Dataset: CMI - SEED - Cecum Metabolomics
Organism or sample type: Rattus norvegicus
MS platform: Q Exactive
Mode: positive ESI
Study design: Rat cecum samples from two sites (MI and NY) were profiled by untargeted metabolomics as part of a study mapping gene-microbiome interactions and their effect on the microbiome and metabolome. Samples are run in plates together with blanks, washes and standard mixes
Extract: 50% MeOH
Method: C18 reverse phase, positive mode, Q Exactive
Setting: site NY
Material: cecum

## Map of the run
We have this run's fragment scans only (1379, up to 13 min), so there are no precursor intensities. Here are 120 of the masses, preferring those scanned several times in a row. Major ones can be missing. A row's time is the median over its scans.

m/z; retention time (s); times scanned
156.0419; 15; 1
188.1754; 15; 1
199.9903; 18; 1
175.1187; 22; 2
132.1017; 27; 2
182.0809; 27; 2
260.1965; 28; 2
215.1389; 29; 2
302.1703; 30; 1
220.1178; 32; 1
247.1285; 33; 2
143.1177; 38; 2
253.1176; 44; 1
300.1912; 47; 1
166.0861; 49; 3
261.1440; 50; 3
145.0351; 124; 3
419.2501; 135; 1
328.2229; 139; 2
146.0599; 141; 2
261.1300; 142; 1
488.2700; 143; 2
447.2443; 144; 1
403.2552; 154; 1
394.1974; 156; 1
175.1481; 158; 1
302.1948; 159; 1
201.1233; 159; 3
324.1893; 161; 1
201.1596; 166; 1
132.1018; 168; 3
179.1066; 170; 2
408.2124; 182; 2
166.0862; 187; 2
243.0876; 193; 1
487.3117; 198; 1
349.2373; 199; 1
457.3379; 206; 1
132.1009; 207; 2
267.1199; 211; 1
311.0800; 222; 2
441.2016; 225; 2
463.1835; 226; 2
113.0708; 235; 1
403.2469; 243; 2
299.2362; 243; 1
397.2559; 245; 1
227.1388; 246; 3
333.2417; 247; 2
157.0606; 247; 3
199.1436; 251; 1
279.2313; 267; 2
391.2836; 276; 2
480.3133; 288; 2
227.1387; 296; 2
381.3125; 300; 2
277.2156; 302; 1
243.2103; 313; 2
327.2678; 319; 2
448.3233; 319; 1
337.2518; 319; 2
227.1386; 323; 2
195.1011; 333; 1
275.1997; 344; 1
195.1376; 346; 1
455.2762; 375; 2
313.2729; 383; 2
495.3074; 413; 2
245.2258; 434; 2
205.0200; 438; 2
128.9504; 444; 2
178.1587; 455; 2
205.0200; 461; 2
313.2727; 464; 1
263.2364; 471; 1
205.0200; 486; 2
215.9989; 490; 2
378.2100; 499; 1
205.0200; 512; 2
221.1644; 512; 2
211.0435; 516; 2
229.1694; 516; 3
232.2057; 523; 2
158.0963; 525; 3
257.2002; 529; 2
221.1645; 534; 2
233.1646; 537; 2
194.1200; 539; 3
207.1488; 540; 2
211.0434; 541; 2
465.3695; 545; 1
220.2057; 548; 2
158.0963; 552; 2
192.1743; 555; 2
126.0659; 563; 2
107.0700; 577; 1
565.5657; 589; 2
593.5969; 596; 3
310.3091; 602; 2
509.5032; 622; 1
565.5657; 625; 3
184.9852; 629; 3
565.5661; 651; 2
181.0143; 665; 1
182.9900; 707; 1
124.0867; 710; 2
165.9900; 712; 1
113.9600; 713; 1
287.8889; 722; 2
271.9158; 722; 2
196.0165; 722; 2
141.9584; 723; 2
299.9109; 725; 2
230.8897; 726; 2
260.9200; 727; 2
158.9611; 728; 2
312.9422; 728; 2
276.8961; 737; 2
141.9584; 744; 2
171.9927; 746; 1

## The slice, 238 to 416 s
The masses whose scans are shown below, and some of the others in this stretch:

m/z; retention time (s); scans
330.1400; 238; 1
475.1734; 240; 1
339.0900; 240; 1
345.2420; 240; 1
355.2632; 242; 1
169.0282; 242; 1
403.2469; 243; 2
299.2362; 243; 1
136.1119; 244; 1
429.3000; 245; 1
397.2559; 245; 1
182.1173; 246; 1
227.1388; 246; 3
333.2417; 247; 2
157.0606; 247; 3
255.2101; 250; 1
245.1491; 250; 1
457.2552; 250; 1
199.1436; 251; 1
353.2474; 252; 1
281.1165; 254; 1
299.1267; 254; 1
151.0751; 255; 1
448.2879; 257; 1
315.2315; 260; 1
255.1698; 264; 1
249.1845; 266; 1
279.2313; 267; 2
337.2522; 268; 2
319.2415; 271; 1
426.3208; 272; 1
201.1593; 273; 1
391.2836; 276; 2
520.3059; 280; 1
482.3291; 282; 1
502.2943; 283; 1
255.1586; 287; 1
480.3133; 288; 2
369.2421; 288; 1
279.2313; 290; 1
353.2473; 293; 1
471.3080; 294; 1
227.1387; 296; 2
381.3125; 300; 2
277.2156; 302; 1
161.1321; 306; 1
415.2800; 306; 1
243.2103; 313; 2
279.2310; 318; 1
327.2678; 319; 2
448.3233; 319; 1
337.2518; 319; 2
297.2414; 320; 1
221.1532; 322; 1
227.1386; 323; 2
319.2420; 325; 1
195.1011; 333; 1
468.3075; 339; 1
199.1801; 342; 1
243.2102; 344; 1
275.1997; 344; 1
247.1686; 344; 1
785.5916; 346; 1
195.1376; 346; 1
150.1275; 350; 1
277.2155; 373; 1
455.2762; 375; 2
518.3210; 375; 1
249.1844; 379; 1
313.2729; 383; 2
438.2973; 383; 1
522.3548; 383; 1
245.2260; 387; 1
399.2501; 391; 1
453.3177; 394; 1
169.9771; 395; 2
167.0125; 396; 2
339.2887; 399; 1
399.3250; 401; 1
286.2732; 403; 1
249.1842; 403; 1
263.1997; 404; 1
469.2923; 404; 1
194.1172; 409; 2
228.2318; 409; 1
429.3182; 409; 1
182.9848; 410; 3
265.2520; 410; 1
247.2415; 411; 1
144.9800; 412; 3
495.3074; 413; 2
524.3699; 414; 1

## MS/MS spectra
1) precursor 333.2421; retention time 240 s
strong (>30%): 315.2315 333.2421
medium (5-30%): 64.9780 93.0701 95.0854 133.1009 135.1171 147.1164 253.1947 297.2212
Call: Fragments: 315.2315 C21H31O2+, 297.2212 C21H29O+, 147.1164 C11H15+, 95.0854 C7H11+. Ion formula C21H33O3+; adduct and structure open. (p = 1.00) Likely class: Steroids and steroid derivatives.

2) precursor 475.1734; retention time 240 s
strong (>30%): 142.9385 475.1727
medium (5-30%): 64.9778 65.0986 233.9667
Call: Best ion formula, uncertain: C22H36O5PS2+. (p = 0.55)

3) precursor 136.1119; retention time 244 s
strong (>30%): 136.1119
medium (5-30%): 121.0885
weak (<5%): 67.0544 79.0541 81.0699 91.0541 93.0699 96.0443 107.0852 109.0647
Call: Fragments: 107.0852 C8H11+, 93.0699 C7H9+, 91.0541 C7H7+, 81.0699 C6H9+, 79.0541 C6H7+, 67.0544 C5H7+. Ion formula C9H14N+; adduct and structure open. (p = 1.00)

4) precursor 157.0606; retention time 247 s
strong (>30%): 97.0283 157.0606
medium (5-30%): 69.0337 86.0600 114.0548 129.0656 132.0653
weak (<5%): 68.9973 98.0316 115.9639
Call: Assigned ions: 129.0656 C5H9N2O2+, 114.0548 C5H8NO2+, 97.0283 C5H5O2+, 86.0600 C4H8NO+. Ion formula C6H9N2O3+; adduct and structure open. May be an in-source fragment. (p = 1.00)

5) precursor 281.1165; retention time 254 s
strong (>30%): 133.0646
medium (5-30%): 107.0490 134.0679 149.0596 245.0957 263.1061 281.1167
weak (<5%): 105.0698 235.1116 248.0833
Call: Ion formula C18H17O3+; adduct and structure open. (p = 0.98) Likely class: Furanoid lignans.

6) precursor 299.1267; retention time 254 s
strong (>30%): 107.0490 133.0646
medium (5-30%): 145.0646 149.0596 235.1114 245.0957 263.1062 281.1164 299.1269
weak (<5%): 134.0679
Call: Fragments: 133.0646 C9H9O+, 107.0490 C7H7O+. Putatively Enterolactone (C18H18O4, [M+H]+): O=C1OCC(Cc2cccc(O)c2)C1Cc1cccc(O)c1. Compound class: Lignans, neolignans and related compounds > Furanoid lignans.

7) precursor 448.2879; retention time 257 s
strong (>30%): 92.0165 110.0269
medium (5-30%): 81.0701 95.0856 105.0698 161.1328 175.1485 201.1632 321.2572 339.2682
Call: Peaks explained: 339.2682 C24H35O+, 110.0269 C2H8NO2S+, 92.0165 C2H6NOS+, 81.0701 C6H9+. Best ion formula, uncertain: C26H42NO3S+. (p = 0.51)

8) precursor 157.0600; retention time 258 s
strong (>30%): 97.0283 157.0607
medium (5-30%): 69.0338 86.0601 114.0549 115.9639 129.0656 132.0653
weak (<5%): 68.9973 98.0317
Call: Fragment formulas: 129.0656 C5H9N2O2+, 114.0549 C5H8NO2+, 97.0283 C5H5O2+. Ion formula C6H9N2O3+; adduct and structure open. May be an in-source fragment. (p = 1.00)

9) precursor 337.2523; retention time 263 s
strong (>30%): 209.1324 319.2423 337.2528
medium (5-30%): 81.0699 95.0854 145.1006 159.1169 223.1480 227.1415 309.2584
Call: Peaks explained: 319.2423 C24H31+, 209.1324 C16H17+, 81.0699 C6H9+. Best ion formula, uncertain: C24H33O+. (p = 0.77)

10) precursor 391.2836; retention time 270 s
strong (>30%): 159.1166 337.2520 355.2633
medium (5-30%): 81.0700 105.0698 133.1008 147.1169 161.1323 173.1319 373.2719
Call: Peaks explained: 355.2633 C24H35O2+, 159.1166 C12H15+. Ion formula C24H39O4+; adduct and structure open. (p = 1.00) Likely class: Steroids and steroid derivatives.

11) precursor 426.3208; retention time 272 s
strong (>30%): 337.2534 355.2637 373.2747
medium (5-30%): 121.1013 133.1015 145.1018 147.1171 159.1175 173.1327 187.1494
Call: Assigned ions: 373.2747 C24H37O3+, 355.2637 C24H35O2+, 337.2534 C24H33O+. Likely Muricholic acid, CC(CCC(=O)O)C1CCC2C3C(O)C(O)C4CC(O)CCC4(C)C3CCC12C (C24H40O5, [M+NH4]+). (p = 0.71). Likely class: Steroids and steroid derivatives.
Structure candidates for C24H40O5 [M+NH4]+, most likely first:
- Muricholic acid, CC(CCC(=O)O)C1CCC2C3C(O)C(O)C4CC(O)CCC4(C)C3CCC12C (0.71)
- CC(CCC(=O)O)C1CCC2C3C(O)CC4CC(O)CCC4(C)C3C(O)CC12C (0.05)
- none of these (0.24)

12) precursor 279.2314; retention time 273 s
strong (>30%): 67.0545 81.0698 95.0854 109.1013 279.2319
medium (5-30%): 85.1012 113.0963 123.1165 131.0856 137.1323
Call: Fragment formulas: 95.0854 C7H11+, 81.0698 C6H9+. Ion formula C18H31O2+; adduct and structure open. (p = 1.00) Likely class: Fatty Acyls.

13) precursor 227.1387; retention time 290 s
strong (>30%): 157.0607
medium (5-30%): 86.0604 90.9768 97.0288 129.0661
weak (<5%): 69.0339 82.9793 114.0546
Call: Assigned ions: 157.0607 C6H9N2O3+, 129.0661 C5H9N2O2+, 97.0288 C5H5O2+, 86.0604 C4H8NO+. C11H19N2O3+; most likely C11H18N2O3 as [M+H]+. No structure assigned. (p = 1.00)

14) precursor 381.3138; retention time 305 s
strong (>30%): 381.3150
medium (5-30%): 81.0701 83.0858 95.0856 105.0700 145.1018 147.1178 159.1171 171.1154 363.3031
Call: Fragments: 363.3031 C27H39+, 159.1171 C12H15+, 145.1018 C11H13+, 95.0856 C7H11+. Ion formula C27H41O+; adduct and structure open. (p = 0.93).
Structure candidates for C27H40O [M+H]+, most likely first:
- CC12CCC3C(C)(CCC4C(C)(C)C(O)CCC43C)C1CCc1ccccc12 (0.10)
- CC(C=CC1CC1C)C1CCC2C3=CC=C4CC(O)CCC4(C)C3CCC21C (0.09)
- C=C(C)C=CCC(C)C1CCC2C3CC=C4CC(O)CCC4(C)C3=CCC12C (0.08)
- none of these (0.73)

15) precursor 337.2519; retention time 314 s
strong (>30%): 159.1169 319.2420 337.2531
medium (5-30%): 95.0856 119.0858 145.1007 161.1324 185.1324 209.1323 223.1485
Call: Fragment formulas: 319.2420 C24H31+, 223.1485 C17H19+, 159.1169 C12H15+. Best ion formula, uncertain: C24H33O+. (p = 0.85)

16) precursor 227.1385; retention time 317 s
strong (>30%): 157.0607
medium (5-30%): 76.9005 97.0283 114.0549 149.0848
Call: Assigned ions: 157.0607 C6H9N2O3+, 114.0549 C5H8NO2+, 97.0283 C5H5O2+. C11H19N2O3+; most likely C11H18N2O3 as [M+H]+. No structure assigned. (p = 1.00).
Structure candidates for C11H18N2O3 [M+H]+, most likely first:
- pentobarbital, CCCC(C)C1(CC)C(=O)NC(=O)NC1=O (0.26)
- 5-ethyl-5-pentan-3-yl-1,3-diazinane-2,4,6-trione, CCC(CC)C1(CC)C(=O)NC(=O)NC1=O (0.16)
- 5-ethyl-1-pentan-2-yl-1,3-diazinane-2,4,6-trione, CCCC(C)N1C(=O)NC(=O)C(CC)C1=O (0.06)
- Amobarbital, CCC1(CCC(C)C)C(=O)N=C(O)NC1=O (0.04)
- CCC1C(=O)NC(=O)N(C(CC)CC)C1=O (in silico) (0.03)
- none of these (0.45)

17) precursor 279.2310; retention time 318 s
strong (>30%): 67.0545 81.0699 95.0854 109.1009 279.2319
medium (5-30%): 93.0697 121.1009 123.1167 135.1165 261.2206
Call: Assigned product ions: 95.0854 C7H11+, 81.0699 C6H9+. Ion formula C18H31O2+; adduct and structure open. (p = 1.00) Likely class: Fatty Acyls.

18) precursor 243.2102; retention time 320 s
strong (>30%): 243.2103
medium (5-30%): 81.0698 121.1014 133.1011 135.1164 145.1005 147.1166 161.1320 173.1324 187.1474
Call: Assigned product ions: 173.1324 C13H17+, 161.1320 C12H17+, 147.1166 C11H15+, 145.1005 C11H13+, 135.1164 C10H15+, 121.1014 C9H13+. Ion formula C18H27+; adduct and structure open. (p = 1.00)

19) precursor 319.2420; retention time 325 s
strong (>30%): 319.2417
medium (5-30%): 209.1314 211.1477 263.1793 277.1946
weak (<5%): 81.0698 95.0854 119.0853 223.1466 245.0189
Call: Precursor loses C3H6 to 277.1946, C4H8 to 263.1793. Best ion formula, uncertain: C24H31+. This scan alone may not settle the call. (p = 0.73)

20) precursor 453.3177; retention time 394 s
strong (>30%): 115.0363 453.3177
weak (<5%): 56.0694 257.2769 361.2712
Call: Assigned product ions: 361.2712 C21H38NaO3+, 115.0363 C3H8NaO3+. C24H46NaO6+; most likely C24H46O6 as [M+Na]+. No structure assigned. (p = 0.72).
Structure candidates for C24H46O6 [M+Na]+, most likely first:
- Sorbitan stearate, CCCCCCCCCCCCCCCCCC(=O)OCC(O)C1OCC(O)C1O (0.32)
- none of these (0.68)

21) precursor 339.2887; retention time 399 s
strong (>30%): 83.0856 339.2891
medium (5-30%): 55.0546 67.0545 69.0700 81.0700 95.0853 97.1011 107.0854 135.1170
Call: Assigned ions: 83.0856 C6H11+, 81.0700 C6H9+, 69.0700 C5H9+. Ion formula C21H39O3+; adduct and structure open. (p = 1.00)

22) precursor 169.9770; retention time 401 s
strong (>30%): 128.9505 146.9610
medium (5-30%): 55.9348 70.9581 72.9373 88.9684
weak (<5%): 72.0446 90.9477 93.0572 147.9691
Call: Likely inorganic or metal-containing ion. (p = 0.80)

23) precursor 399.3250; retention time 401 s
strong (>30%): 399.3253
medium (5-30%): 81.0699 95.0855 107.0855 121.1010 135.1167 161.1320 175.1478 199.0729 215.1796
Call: Fragments: 95.0855 C7H11+, 81.0699 C6H9+. Ion formula C27H43O2+; adduct and structure open. (p = 1.00).
Structure candidates, most likely first:
- 3-hydroxy-5-cholestenoic acid, CC(CCCC(C)C1CCC2C3CC=C4CC(O)CCC4(C)C3CCC12C)C(=O)O as [M+H-H2O]+ (0.07)
- 3beta,7beta-Dihydroxy-5beta-cholestan-26-oic acid, CC(CCCC(C)C1CCC2C3C(O)CC4CC(O)CCC4(C)C3CCC12C)C(=O)O as [M+H-2H2O]+ (0.06)
- none of these (0.87)

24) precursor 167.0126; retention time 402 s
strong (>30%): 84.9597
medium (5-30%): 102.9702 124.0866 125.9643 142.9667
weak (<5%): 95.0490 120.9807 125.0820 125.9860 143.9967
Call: Likely inorganic or metal-containing ion. (p = 0.80)

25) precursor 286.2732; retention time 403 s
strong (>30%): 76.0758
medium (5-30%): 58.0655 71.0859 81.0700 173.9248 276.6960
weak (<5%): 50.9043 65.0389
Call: Assigned ions: 76.0758 C3H10NO+, 58.0655 C3H8N+. Tentatively N-(2-hydroxypropyl)tetradecanamide, CCCCCCCCCCCCCC(=O)NCC(C)O or a related isomer (C17H35NO2, [M+H]+). (p = 0.56) Likely class: Fatty Acyls.

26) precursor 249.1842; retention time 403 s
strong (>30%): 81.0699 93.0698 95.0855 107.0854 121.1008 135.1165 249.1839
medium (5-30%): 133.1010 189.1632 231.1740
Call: Assigned product ions: 135.1165 C10H15+, 121.1008 C9H13+, 107.0854 C8H11+, 95.0855 C7H11+. Ion formula C16H25O2+; adduct and structure open. (p = 1.00)

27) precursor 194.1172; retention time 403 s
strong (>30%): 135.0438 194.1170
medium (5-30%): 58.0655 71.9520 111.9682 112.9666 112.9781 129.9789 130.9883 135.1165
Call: Precursor loses C3H9N to 135.0438. Assigned product ions: 135.1165 C10H15+, 135.0438 C8H7O2+, 58.0655 C3H8N+. C11H16NO2+; most likely C11H16NO2 as [M]+. No structure assigned.

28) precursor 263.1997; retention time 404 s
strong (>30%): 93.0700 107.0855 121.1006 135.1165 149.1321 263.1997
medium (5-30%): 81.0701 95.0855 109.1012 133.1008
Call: Assigned product ions: 149.1321 C11H17+, 135.1165 C10H15+. Ion formula C17H27O2+; adduct and structure open. (p = 1.00)

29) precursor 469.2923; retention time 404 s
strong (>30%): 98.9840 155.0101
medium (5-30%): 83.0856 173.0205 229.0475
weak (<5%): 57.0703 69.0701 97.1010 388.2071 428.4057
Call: Assigned product ions: 229.0475 C6H14O7P+, 155.0101 C3H8O5P+, 98.9840 H4O4P+. Lipid LPG O-16:1 (C22H45O8P, [M+H]+); chains and positions are not fixed. (p = 0.91)

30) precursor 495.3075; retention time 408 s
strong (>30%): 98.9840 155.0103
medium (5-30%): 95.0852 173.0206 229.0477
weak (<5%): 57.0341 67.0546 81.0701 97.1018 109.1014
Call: Peaks explained: 173.0206 C3H10O6P+, 155.0103 C3H8O5P+, 98.9840 H4O4P+, 95.0852 C7H11+. C24H48O8P+; most likely C24H47O8P as [M+H]+. No structure assigned. (p = 0.99) Likely class: Glycerophospholipids.

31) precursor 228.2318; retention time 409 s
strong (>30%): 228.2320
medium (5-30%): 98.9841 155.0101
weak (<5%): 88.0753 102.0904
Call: Ion formula C14H30NO+; adduct and structure open. This scan alone may not settle the call.

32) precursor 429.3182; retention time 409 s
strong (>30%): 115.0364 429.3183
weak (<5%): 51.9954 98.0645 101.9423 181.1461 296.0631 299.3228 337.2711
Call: Best ion formula, uncertain: C22H46NaO6+. (p = 0.82)

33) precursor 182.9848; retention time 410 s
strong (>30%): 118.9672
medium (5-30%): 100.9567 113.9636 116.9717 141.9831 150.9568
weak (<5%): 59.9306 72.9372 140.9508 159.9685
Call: Likely inorganic or metal-containing ion. (p = 0.80)

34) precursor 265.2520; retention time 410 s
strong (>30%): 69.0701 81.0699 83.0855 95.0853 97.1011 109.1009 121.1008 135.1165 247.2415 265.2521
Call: Fragments: 95.0853 C7H11+, 83.0855 C6H11+, 69.0701 C5H9+. C18H34O2, seen as [M+H-H2O]+: FA 18:1. The chain is known only by its carbons and double bonds.

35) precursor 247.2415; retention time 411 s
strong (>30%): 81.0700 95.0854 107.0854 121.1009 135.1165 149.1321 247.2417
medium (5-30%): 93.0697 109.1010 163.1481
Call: Appears at about the same time as scan 34, and the two masses fit one molecule, C18H34O2, as [M+H-H2O]+ there and [M+H-2H2O]+ here. So this ion is probably C18H31+.

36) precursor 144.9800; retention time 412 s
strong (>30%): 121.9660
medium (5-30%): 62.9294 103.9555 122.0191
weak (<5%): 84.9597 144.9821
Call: Likely inorganic or metal-containing ion. This scan alone may not settle the call. (p = 0.78)

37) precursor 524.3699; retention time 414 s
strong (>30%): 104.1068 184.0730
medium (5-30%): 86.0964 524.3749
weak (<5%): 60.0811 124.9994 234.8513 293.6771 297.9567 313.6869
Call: Assigned product ions: 184.0730 C5H15NO4P+, 124.9994 C2H6O4P+, 104.1068 C5H14NO+, 86.0964 C5H12N+. lysophosphatidylcholine; LPC 18:0; C26H54NO7P; [M+H]+.

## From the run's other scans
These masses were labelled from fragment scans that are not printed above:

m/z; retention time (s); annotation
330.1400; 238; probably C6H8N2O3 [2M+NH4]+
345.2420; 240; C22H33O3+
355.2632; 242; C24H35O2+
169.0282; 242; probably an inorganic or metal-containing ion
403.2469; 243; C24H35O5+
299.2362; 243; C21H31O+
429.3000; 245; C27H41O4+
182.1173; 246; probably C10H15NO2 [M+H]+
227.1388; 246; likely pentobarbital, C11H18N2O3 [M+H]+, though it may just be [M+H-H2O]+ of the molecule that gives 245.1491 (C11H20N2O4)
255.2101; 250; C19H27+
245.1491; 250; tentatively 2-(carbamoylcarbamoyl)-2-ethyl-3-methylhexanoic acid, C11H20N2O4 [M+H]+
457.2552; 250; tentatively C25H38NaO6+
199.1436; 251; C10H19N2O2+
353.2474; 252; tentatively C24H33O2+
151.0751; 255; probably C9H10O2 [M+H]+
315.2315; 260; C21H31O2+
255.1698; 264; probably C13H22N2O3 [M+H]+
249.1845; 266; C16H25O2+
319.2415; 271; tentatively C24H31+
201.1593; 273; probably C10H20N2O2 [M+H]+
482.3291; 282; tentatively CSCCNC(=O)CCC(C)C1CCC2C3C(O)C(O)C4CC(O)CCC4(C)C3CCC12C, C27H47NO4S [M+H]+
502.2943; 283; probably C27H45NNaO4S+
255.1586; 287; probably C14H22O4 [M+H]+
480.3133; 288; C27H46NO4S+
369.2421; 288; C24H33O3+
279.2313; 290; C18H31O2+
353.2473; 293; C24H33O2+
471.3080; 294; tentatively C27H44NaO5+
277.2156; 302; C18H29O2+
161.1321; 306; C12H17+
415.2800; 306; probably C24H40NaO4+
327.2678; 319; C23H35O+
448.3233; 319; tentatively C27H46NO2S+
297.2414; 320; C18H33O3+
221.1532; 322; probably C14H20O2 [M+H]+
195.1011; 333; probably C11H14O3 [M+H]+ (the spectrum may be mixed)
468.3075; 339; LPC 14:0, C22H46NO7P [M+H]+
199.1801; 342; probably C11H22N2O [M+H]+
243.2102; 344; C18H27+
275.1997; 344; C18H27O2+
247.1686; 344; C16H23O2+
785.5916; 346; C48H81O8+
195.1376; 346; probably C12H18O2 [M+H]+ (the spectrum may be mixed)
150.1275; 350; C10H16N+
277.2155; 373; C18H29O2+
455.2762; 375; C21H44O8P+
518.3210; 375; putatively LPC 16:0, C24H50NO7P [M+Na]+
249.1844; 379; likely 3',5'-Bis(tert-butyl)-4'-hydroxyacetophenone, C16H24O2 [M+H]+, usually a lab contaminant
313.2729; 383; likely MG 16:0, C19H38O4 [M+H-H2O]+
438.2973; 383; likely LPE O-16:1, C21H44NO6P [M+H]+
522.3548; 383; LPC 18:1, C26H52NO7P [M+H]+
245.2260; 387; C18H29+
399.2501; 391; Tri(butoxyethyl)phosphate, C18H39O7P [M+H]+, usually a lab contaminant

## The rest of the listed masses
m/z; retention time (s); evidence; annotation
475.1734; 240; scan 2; tentatively C22H36O5PS2+
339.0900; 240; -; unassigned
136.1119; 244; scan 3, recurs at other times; C9H14N+ (perhaps background, or a peak's tail)
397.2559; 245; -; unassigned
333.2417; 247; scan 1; C21H33O3+
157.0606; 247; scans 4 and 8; C6H9N2O3+
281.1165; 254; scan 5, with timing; probably [M+H-H2O]+ of the molecule that gives 299.1267 (putatively Enterolactone)
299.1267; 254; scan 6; putatively Enterolactone, C18H18O4 [M+H]+
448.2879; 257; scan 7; tentatively C26H42NO3S+
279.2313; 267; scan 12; C18H31O2+
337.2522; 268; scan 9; tentatively C24H33O+
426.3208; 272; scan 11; likely Muricholic acid, C24H40O5 [M+NH4]+
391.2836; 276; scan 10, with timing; probably [M+H-H2O]+ of the molecule that gives 426.3208 (likely Muricholic acid)
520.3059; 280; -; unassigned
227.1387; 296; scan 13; probably C11H18N2O3 [M+H]+
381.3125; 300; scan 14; C27H41O+
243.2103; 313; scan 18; C18H27+
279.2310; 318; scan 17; C18H31O2+
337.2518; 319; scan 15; tentatively C24H33O+
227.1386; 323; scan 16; probably C11H18N2O3 [M+H]+
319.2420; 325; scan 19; tentatively C24H31+
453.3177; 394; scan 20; probably C24H46O6 [M+Na]+
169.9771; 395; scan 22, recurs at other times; probably an inorganic or metal-containing ion (perhaps background, or a peak's tail)
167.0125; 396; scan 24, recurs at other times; probably an inorganic or metal-containing ion (perhaps background, or a peak's tail)
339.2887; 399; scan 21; C21H39O3+
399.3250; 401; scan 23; C27H43O2+
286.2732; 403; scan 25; tentatively N-(2-hydroxypropyl)tetradecanamide or an isomer, C17H35NO2 [M+H]+, usually a lab contaminant
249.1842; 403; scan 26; C16H25O2+
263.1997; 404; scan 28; C17H27O2+
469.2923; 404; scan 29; LPG O-16:1, C22H45O8P [M+H]+
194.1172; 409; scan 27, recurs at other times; probably C11H16NO2 [M]+ (perhaps background, or a peak's tail)
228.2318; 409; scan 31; probably C14H30NO+
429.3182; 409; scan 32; tentatively C22H46NaO6+
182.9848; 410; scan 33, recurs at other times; probably an inorganic or metal-containing ion (perhaps background, or a peak's tail)
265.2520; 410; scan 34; putatively FA 18:1, C18H34O2 [M+H-H2O]+
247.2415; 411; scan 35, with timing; probably [M+H-2H2O]+ of the molecule that gives 265.2520 (putatively FA 18:1)
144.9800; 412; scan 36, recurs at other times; probably an inorganic or metal-containing ion (perhaps background, or a peak's tail)
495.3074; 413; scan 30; probably C24H47O8P [M+H]+
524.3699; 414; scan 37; LPC 18:0, C26H54NO7P [M+H]+

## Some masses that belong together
- At 254 s, 2 masses probably come from one molecule, putatively Enterolactone (C18H18O4): 299.1267 [M+H]+ and 281.1165 [M+H-H2O]+.
- At 272 s, 2 masses probably come from one molecule, likely Muricholic acid (C24H40O5): 426.3208 [M+NH4]+ and 391.2836 [M+H-H2O]+.
- At 410 s, 2 masses probably come from one molecule, putatively FA 18:1 (C18H34O2): 265.2520 [M+H-H2O]+ and 247.2415 [M+H-2H2O]+.